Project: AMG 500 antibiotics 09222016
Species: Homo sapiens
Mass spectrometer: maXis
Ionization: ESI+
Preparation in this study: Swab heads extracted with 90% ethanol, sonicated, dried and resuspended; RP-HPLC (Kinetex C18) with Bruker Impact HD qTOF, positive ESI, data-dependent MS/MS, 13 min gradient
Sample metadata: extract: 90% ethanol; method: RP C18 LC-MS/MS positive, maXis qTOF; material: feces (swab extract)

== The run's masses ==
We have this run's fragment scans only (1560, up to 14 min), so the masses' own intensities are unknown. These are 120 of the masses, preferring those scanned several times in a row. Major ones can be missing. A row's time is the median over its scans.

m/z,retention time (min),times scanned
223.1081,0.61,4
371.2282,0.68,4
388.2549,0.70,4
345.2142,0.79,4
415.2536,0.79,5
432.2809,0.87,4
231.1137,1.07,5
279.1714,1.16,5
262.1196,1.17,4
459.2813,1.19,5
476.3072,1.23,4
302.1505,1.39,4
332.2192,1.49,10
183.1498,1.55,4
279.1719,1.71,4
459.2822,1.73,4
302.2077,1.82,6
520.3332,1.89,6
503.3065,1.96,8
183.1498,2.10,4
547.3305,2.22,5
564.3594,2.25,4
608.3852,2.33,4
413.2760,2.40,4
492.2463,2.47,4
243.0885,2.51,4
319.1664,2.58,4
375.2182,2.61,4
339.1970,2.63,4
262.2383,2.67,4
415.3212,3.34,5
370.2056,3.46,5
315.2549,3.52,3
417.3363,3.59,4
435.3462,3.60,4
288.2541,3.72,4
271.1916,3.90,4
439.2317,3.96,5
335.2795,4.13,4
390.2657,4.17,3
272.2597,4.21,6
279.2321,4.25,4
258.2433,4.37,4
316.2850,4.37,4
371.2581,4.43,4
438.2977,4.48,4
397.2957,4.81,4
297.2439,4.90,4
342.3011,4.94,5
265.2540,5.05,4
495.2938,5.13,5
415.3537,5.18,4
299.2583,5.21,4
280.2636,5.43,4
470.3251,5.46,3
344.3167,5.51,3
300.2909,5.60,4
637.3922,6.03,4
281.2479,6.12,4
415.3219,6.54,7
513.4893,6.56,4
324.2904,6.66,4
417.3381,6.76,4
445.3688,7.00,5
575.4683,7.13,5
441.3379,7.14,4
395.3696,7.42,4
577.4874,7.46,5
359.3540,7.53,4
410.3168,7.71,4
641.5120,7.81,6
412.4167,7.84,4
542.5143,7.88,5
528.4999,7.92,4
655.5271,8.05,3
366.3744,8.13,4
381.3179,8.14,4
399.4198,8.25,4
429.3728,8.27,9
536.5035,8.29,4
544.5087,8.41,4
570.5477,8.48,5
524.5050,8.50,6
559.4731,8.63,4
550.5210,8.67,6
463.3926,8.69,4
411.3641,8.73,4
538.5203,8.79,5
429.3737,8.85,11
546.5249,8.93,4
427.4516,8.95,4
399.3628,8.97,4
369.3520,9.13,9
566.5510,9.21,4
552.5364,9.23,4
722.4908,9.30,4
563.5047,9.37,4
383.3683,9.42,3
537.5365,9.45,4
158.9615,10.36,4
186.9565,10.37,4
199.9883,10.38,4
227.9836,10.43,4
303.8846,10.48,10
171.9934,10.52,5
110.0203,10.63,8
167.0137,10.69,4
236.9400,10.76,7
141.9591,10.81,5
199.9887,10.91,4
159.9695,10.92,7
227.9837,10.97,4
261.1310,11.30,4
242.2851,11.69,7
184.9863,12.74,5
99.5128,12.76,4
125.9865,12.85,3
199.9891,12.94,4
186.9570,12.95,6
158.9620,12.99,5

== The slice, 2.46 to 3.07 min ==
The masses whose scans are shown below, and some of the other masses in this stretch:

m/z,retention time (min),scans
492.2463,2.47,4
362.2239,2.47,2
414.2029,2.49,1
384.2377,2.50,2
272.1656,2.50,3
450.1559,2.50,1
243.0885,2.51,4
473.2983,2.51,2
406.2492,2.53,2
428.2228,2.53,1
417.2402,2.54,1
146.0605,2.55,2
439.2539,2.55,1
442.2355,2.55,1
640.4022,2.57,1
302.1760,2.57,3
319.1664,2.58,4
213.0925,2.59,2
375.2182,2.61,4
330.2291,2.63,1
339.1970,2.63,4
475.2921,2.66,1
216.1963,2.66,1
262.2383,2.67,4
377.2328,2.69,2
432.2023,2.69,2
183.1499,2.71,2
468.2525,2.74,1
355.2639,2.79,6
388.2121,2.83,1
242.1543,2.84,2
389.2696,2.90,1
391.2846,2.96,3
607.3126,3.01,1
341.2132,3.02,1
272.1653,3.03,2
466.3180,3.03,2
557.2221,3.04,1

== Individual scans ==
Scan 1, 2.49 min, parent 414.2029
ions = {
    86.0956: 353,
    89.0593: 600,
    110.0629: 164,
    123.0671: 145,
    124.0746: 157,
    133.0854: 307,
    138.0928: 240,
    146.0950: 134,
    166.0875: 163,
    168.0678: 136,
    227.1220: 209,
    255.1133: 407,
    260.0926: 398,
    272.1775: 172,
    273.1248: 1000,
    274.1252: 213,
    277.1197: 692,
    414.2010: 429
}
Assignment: Best ion formula, uncertain: C22H28N3O5+. Confidence 0.53.
Annotated peaks:
  86.0956 C5H12N+
  124.0746 C7H10NO+
  166.0875 C9H12NO2+
  255.1133 C15H15N2O2+
  260.0926 C14H14NO4+
  273.1248 C15H17N2O3+
  277.1197 C14H17N2O4+
  414.2010 C22H28N3O5+ precursor

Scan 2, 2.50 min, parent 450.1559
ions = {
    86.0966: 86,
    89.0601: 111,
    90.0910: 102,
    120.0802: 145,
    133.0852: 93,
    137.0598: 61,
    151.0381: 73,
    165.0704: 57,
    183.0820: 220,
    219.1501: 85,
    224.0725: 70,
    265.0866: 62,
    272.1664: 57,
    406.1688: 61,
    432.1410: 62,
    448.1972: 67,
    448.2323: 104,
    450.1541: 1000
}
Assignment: Small ions: 90.0910 C4H12NO+, 89.0601 C4H9O2+, 86.0966 C5H12N+. No formula scored well. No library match.

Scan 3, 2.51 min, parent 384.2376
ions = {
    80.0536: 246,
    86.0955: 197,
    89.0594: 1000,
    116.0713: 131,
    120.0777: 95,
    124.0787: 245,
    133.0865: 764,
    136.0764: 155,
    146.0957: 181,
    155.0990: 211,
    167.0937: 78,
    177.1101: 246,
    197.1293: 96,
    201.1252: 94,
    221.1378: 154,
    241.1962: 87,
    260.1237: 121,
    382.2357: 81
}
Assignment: Likely formula C20H33NO6 ([M+H]+, ion C20H34NO6+). Confidence 0.78.
Annotated peaks:
  86.0955 C5H12N+
  89.0594 C4H9O2+
  116.0713 C5H10NO2+
  133.0865 C6H13O3+
  136.0764 C8H10NO+
  146.0957 C10H12N+
  221.1378 C10H21O5+
  241.1962 C18H25+

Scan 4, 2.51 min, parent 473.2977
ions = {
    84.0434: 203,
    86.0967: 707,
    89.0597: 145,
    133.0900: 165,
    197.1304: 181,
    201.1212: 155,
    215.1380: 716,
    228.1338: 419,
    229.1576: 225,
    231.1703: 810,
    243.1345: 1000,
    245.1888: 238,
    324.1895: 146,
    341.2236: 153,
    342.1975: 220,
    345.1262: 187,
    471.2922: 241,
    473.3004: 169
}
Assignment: Best ion formula, uncertain: C22H41N4O7+. Confidence 0.53.
Annotated peaks:
  86.0967 C5H12N+
  89.0597 C4H9O2+
  215.1380 C10H19N2O3+
  228.1338 C10H18N3O3+
  231.1703 C11H23N2O3+
  243.1345 C11H19N2O4+
  341.2236 C21H29N2O2+
  473.3004 C22H41N4O7+ precursor

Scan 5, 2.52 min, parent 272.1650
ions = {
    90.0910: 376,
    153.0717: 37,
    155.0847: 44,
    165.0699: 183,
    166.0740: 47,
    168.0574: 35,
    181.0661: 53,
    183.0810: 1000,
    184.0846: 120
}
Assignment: Likely formula C17H21NO2 ([M+H]+, ion C17H22NO2+). Confidence 0.94. Class: Benzene and substituted derivatives.
Annotated peaks:
  90.0910 C4H12NO+
  155.0847 C12H11+
  183.0810 C13H11O+
Possible structures for C17H21NO2 [M+H]+ (probability):
  4-[2-(dimethylamino)ethoxy-phenylmethyl]phenol, CN(C)CCOC(c1ccccc1)c1ccc(O)cc1 (in silico) (0.13)
  not listed (0.87)

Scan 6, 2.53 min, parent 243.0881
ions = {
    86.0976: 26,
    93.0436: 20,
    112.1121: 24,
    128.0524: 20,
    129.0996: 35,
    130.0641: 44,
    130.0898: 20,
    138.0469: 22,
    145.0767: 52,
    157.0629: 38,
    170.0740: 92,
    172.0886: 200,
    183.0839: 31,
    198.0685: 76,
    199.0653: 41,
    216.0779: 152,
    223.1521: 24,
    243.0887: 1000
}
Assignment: Composition C12H11N4O2+; not identified further.

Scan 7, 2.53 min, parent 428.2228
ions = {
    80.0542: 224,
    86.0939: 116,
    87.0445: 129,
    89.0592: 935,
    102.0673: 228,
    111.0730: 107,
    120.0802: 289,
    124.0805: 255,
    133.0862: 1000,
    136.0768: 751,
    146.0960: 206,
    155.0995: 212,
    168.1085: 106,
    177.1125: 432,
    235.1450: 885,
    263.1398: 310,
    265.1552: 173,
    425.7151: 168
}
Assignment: Small ions: 136.0768 C8H10NO+, 89.0592 C4H9O2+, 87.0445 C4H7O2+. No formula scored well. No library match.

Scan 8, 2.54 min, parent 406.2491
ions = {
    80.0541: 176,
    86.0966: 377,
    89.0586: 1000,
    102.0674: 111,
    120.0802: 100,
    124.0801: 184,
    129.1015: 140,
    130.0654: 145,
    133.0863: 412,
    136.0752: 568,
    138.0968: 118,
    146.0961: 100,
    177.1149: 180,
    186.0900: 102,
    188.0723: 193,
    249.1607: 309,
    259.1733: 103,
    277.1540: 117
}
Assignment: Small ions: 130.0654 C9H8N+, 89.0586 C4H9O2+, 86.0966 C5H12N+. No formula scored well. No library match.

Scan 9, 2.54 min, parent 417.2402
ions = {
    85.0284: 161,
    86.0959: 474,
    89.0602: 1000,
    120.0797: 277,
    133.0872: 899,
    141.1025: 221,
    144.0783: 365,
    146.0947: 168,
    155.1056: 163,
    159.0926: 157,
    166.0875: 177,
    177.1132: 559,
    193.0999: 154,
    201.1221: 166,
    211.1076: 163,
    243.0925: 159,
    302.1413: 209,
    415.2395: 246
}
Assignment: Small ions: 89.0602 C4H9O2+, 86.0959 C5H12N+, 85.0284 C4H5O2+. Tentative formulas, best first: C23H33N2O5+ 0.09. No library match.

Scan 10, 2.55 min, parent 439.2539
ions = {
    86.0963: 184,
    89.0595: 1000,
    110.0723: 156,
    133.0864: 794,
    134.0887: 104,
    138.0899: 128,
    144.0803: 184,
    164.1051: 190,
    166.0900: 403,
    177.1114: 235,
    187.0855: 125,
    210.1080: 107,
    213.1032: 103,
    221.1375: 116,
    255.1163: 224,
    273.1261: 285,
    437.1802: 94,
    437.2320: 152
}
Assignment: Small ions: 89.0595 C4H9O2+, 86.0963 C5H12N+. No formula scored well. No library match.

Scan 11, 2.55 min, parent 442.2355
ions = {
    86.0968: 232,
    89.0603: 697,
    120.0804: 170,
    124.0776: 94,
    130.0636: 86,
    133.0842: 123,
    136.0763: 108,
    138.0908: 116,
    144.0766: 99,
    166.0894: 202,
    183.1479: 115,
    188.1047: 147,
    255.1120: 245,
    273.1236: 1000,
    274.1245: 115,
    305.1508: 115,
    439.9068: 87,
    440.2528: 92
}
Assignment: Small ions: 89.0603 C4H9O2+, 86.0968 C5H12N+. No formula scored well. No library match.

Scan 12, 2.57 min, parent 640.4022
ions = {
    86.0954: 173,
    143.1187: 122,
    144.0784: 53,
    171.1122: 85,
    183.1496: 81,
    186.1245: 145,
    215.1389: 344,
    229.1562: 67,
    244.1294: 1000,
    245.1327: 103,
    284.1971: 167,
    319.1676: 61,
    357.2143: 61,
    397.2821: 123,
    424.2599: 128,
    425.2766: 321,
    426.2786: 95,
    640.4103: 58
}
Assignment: Best ion formula, uncertain: C30H54N7O8+. Confidence 0.66.
Annotated peaks:
  86.0954 C5H12N+
  143.1187 C7H15N2O+
  171.1122 C8H15N2O2+
  183.1496 C10H19N2O+
  186.1245 C8H16N3O2+
  215.1389 C10H19N2O3+
  229.1562 C11H21N2O3+
  284.1971 C14H26N3O3+
  357.2143 C16H29N4O5+
  425.2766 C21H37N4O5+
  640.4103 C30H54N7O8+ precursor

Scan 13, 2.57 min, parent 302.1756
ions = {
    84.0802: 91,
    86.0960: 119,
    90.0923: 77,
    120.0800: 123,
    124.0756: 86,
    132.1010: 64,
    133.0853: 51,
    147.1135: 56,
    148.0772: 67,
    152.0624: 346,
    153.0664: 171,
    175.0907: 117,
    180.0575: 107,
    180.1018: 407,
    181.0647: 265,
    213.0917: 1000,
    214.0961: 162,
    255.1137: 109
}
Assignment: Likely formula C18H23NO3 ([M+H]+, ion C18H24NO3+). Confidence 0.77.
Annotated peaks:
  84.0802 C5H10N+
  86.0960 C5H12N+
  90.0923 C4H12NO+
  120.0800 C8H10N+
  124.0756 C7H10NO+
  132.1010 C6H14NO2+
  180.1018 C10H14NO2+
  213.0917 C14H13O2+
Possible structures for C18H23NO3 [M+H]+ (probability):
  COc1ccc(C(OCCN(C)C)c2ccccc2)cc1O (in silico) (0.08)
  COc1ccc(C(OCCN(C)C)c2cccc(O)c2)cc1 (in silico) (0.07)
  not listed (0.85)

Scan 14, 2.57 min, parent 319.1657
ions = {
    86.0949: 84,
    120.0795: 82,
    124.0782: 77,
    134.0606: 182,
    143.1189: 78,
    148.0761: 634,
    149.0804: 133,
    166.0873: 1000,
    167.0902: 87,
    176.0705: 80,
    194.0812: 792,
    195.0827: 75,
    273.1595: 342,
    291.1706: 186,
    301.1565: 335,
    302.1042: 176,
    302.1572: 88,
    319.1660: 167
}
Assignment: Likely formula C17H22N2O4 ([M+H]+, ion C17H23N2O4+). Confidence 0.94.
Annotated peaks:
  134.0606 C8H8NO+
  143.1189 C7H15N2O+
  148.0761 C9H10NO+
  166.0873 C9H12NO2+
  176.0705 C10H10NO2+
  194.0812 C10H12NO3+
  273.1595 C16H21N2O2+
  291.1706 C16H23N2O3+
  301.1565 C17H21N2O3+
  319.1660 C17H23N2O4+ precursor

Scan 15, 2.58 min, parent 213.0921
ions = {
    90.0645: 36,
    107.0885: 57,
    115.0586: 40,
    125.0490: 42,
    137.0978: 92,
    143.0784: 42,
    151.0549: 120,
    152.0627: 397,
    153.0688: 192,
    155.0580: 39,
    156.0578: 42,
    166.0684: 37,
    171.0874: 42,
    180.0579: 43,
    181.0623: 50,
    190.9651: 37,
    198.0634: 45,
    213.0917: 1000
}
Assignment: Likely formula C14H12O2 ([M+H]+, ion C14H13O2+). Confidence 0.90.
Annotated peaks:
  151.0549 C12H7+
  213.0917 C14H13O2+ precursor
Possible structures for C14H14O3 [M+H-H2O]+ (probability):
  Kawain, COC1=CC(=O)OC(C=Cc2ccccc2)C1 (0.10)
  not listed (0.90)

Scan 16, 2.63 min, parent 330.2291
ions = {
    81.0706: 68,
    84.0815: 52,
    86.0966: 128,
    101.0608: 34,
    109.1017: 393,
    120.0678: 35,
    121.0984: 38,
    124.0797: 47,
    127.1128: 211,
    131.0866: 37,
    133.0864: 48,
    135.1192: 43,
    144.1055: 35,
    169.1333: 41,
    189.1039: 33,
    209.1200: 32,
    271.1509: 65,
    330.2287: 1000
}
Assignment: Small ions: 127.1128 C8H15O+, 109.1017 C8H13+, 101.0608 C5H9O2+, 86.0966 C5H12N+, 84.0815 C5H10N+, 81.0706 C6H9+. No formula scored well. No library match.

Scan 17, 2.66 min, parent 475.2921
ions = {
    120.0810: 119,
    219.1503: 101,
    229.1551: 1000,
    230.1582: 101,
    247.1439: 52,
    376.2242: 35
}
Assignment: Likely formula C25H38N4O5 ([M+H]+, ion C25H39N4O5+). Confidence 0.99.
Annotated peaks:
  120.0810 C8H10N+
  219.1503 C13H19N2O+
  229.1551 C11H21N2O3+
  247.1439 C14H19N2O2+
Possible structures for C25H38N4O5 [M+H]+ (probability):
  CCC(C)C(NC(=O)C1CCCN1C(=O)C(Cc1ccccc1)NC(=O)C(N)C(C)C)C(=O)O (in silico) (0.12)
  CC(C)CC(NC(=O)C1CCCN1C(=O)C(Cc1ccccc1)NC(=O)C(N)C(C)C)C(=O)O (in silico) (0.05)
  not listed (0.83)

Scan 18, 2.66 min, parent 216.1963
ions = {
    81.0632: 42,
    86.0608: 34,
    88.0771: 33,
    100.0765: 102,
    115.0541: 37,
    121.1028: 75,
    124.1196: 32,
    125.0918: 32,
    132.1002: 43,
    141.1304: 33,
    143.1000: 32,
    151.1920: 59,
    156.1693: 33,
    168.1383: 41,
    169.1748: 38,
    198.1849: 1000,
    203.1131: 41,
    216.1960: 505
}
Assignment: Composition C12H26NO2+; not identified further. This scan alone may not settle the call. Confidence 0.93.
Annotated peaks:
  100.0765 C5H10NO+
  168.1383 C10H18NO+
  198.1849 C12H24NO+
  216.1960 C12H26NO2+ precursor

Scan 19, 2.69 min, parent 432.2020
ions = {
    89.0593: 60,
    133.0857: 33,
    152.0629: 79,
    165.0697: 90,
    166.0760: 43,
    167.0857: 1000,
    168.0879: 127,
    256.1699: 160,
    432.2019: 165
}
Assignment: C23H30NO7, seen as [M]+. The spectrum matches Diphenhydramine N-glucuronide, C(OCC[N+](C)(C)C1OC(C(=O)O)C(O)C(O)C1O)(c1ccccc1)c1ccccc1 (MSI level 2). (Organooxygen compounds).
Annotated peaks:
  133.0857 C6H13O3+
  165.0697 C13H9+
  167.0857 C13H11+ (piece *C(c1ccccc1)c1ccccc1)
  256.1699 C17H22NO+
  432.2019 C23H30NO7+ precursor

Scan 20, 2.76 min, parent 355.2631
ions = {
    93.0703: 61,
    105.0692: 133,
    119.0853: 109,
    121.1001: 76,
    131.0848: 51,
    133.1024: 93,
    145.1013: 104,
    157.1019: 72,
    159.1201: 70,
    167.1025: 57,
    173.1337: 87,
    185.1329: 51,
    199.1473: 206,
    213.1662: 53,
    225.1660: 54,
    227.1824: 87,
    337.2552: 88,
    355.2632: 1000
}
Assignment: Composition C24H35O2+; not identified further. Confidence 1.00.
Annotated peaks:
  93.0703 C7H9+
  105.0692 C8H9+
  119.0853 C9H11+
  121.1001 C9H13+
  131.0848 C10H11+
  133.1024 C10H13+
  145.1013 C11H13+
  157.1019 C12H13+
  173.1337 C13H17+
  185.1329 C14H17+
  199.1473 C15H19+
  337.2552 C24H33O+
  355.2632 C24H35O2+ precursor

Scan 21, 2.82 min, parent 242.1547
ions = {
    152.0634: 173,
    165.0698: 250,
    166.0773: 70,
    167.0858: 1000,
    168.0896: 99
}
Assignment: Composition C16H20NO+; not identified further. Confidence 1.00. Class: Benzene and substituted derivatives.
Annotated peaks:
  165.0698 C13H9+
  167.0858 C13H11+

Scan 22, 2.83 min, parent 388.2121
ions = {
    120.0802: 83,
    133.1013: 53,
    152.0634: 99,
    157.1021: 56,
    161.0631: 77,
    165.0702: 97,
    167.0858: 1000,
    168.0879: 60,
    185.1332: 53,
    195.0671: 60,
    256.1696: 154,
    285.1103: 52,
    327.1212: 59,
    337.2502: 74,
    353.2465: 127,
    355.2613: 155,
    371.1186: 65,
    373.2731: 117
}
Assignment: Composition C22H30NO5+; not identified further. Confidence 0.91. Class: Benzene and substituted derivatives.
Annotated peaks:
  120.0802 C8H10N+
  133.1013 C10H13+
  157.1021 C12H13+
  165.0702 C13H9+
  167.0858 C13H11+
  185.1332 C14H17+
  256.1696 C17H22NO+
  285.1103 C17H17O4+

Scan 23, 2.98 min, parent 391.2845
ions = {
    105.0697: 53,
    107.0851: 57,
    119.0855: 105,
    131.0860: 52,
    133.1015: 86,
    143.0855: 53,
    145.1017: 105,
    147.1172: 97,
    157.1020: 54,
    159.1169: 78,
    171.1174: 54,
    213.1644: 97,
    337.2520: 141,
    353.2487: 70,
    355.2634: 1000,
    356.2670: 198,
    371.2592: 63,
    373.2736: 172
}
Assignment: [M+H-H2O]+ of cholic acid (C24H40O5); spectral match. CC(CCC(=O)O)C1CCC2C3C(O)CC4CC(O)CCC4(C)C3CC(O)C12C The spectrum does not separate it from Muricholic acid (CC(CCC(=O)O)C1CCC2C3C(O)C(O)C4CC(O)CCC4(C)C3CCC12C).
Annotated peaks:
  105.0697 C8H9+
  107.0851 C8H11+
  119.0855 C9H11+
  131.0860 C10H11+
  133.1015 C10H13+
  145.1017 C11H13+
  147.1172 C11H15+
  157.1020 C12H13+
  159.1169 C12H15+
  171.1174 C13H15+
  213.1644 C16H21+
  337.2520 C24H33O+
  355.2634 C24H35O2+
  373.2736 C24H37O3+

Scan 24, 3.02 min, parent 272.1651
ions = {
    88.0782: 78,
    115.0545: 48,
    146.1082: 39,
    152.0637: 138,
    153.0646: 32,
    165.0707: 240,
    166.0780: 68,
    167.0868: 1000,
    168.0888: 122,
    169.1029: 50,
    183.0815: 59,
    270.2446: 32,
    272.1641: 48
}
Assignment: Composition C17H22NO2+; not identified further. Confidence 1.00. Class: Benzene and substituted derivatives.
Annotated peaks:
  115.0545 C9H7+
  167.0868 C13H11+
  183.0815 C13H11O+
  272.1641 C17H22NO2+ precursor

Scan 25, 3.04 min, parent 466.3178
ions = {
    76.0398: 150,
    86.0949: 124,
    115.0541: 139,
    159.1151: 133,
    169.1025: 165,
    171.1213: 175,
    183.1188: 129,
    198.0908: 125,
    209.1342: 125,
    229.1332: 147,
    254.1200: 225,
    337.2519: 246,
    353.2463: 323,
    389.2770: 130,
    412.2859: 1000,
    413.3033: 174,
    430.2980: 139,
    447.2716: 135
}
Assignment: [M+H]+ of C26H43NO6: glycocholic acid, CC(CCC(=O)NCC(=O)O)C1CCC2C3C(O)CC4CC(O)CCC4(C)C3CC(O)C12C, or an isomer much like it. Confidence 0.96. Class: Steroids and steroid derivatives.
Annotated peaks:
  76.0398 C2H6NO2+
  115.0541 C9H7+
  169.1025 C13H13+
  198.0908 C13H12NO+
  209.1342 C16H17+
  337.2519 C24H33O+
  353.2463 C24H33O2+
  412.2859 C26H38NO3+
  430.2980 C26H40NO4+
Possible structures for C26H43NO6 [M+H]+ (probability):
  glycocholic acid, CC(CCC(=O)NCC(=O)O)C1CCC2C3C(O)CC4CC(O)CCC4(C)C3CC(O)C12C (0.48)
  CC(CCC(=O)NCC(=O)O)C1CCC2C3(O)CCC4CC(O)CCC4(C)C3CC(O)C12C (0.15)
  glycohyocholic acid, CC(CCC(=O)NCC(=O)O)C1CCC2C3C(O)C(O)C4CC(O)CCC4(C)C3CCC12C (0.05)
  CC(CCC(=O)O)C1CCC2C3C(O)CC4CC(O)CC(C(=O)CN)C4(C)C3CC(O)C12C (0.04)
  not listed (0.28)

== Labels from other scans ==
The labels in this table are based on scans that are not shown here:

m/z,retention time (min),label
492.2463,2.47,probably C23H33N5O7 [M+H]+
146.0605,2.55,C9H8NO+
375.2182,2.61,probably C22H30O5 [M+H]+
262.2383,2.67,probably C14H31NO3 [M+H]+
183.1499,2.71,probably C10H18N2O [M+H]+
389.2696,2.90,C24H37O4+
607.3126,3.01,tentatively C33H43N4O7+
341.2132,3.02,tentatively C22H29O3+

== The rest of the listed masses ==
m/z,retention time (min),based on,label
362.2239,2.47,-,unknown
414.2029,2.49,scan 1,tentatively C22H28N3O5+
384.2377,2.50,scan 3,probably C20H33NO6 [M+H]+
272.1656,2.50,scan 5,probably C17H21NO2 [M+H]+
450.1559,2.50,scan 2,unknown
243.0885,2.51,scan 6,probably C12H11N4O2+
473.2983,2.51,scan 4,tentatively C22H41N4O7+
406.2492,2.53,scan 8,unknown
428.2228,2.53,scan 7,unknown
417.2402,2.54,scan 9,unknown
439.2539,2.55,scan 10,unknown
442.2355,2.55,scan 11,unknown
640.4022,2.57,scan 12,tentatively C30H54N7O8+
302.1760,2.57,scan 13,probably C18H23NO3 [M+H]+
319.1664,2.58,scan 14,probably C17H22N2O4 [M+H]+
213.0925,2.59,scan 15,probably C14H12O2 [M+H]+
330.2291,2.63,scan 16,unknown
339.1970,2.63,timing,probably [M+H-2H2O]+ of the molecule that gives 375.2182 (C22H30O5)
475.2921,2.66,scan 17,probably C25H38N4O5 [M+H]+
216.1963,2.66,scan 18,probably C12H26NO2+
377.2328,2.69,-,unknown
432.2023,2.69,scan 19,"putatively Diphenhydramine N-glucuronide, C23H30NO7 [M]+"
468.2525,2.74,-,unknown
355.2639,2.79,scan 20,C24H35O2+
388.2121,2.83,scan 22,C22H30NO5+
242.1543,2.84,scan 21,C16H20NO+
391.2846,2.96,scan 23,"putatively cholic acid or an isomer, C24H40O5 [M+H-H2O]+"
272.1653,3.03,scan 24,C17H22NO2+
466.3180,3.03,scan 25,"glycocholic acid or an isomer, C26H43NO6 [M+H]+"
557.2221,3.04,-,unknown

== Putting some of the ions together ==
- At 2.61 min, 2 masses probably come from one molecule, C22H30O5: 375.2182 [M+H]+ and 339.1970 [M+H-2H2O]+.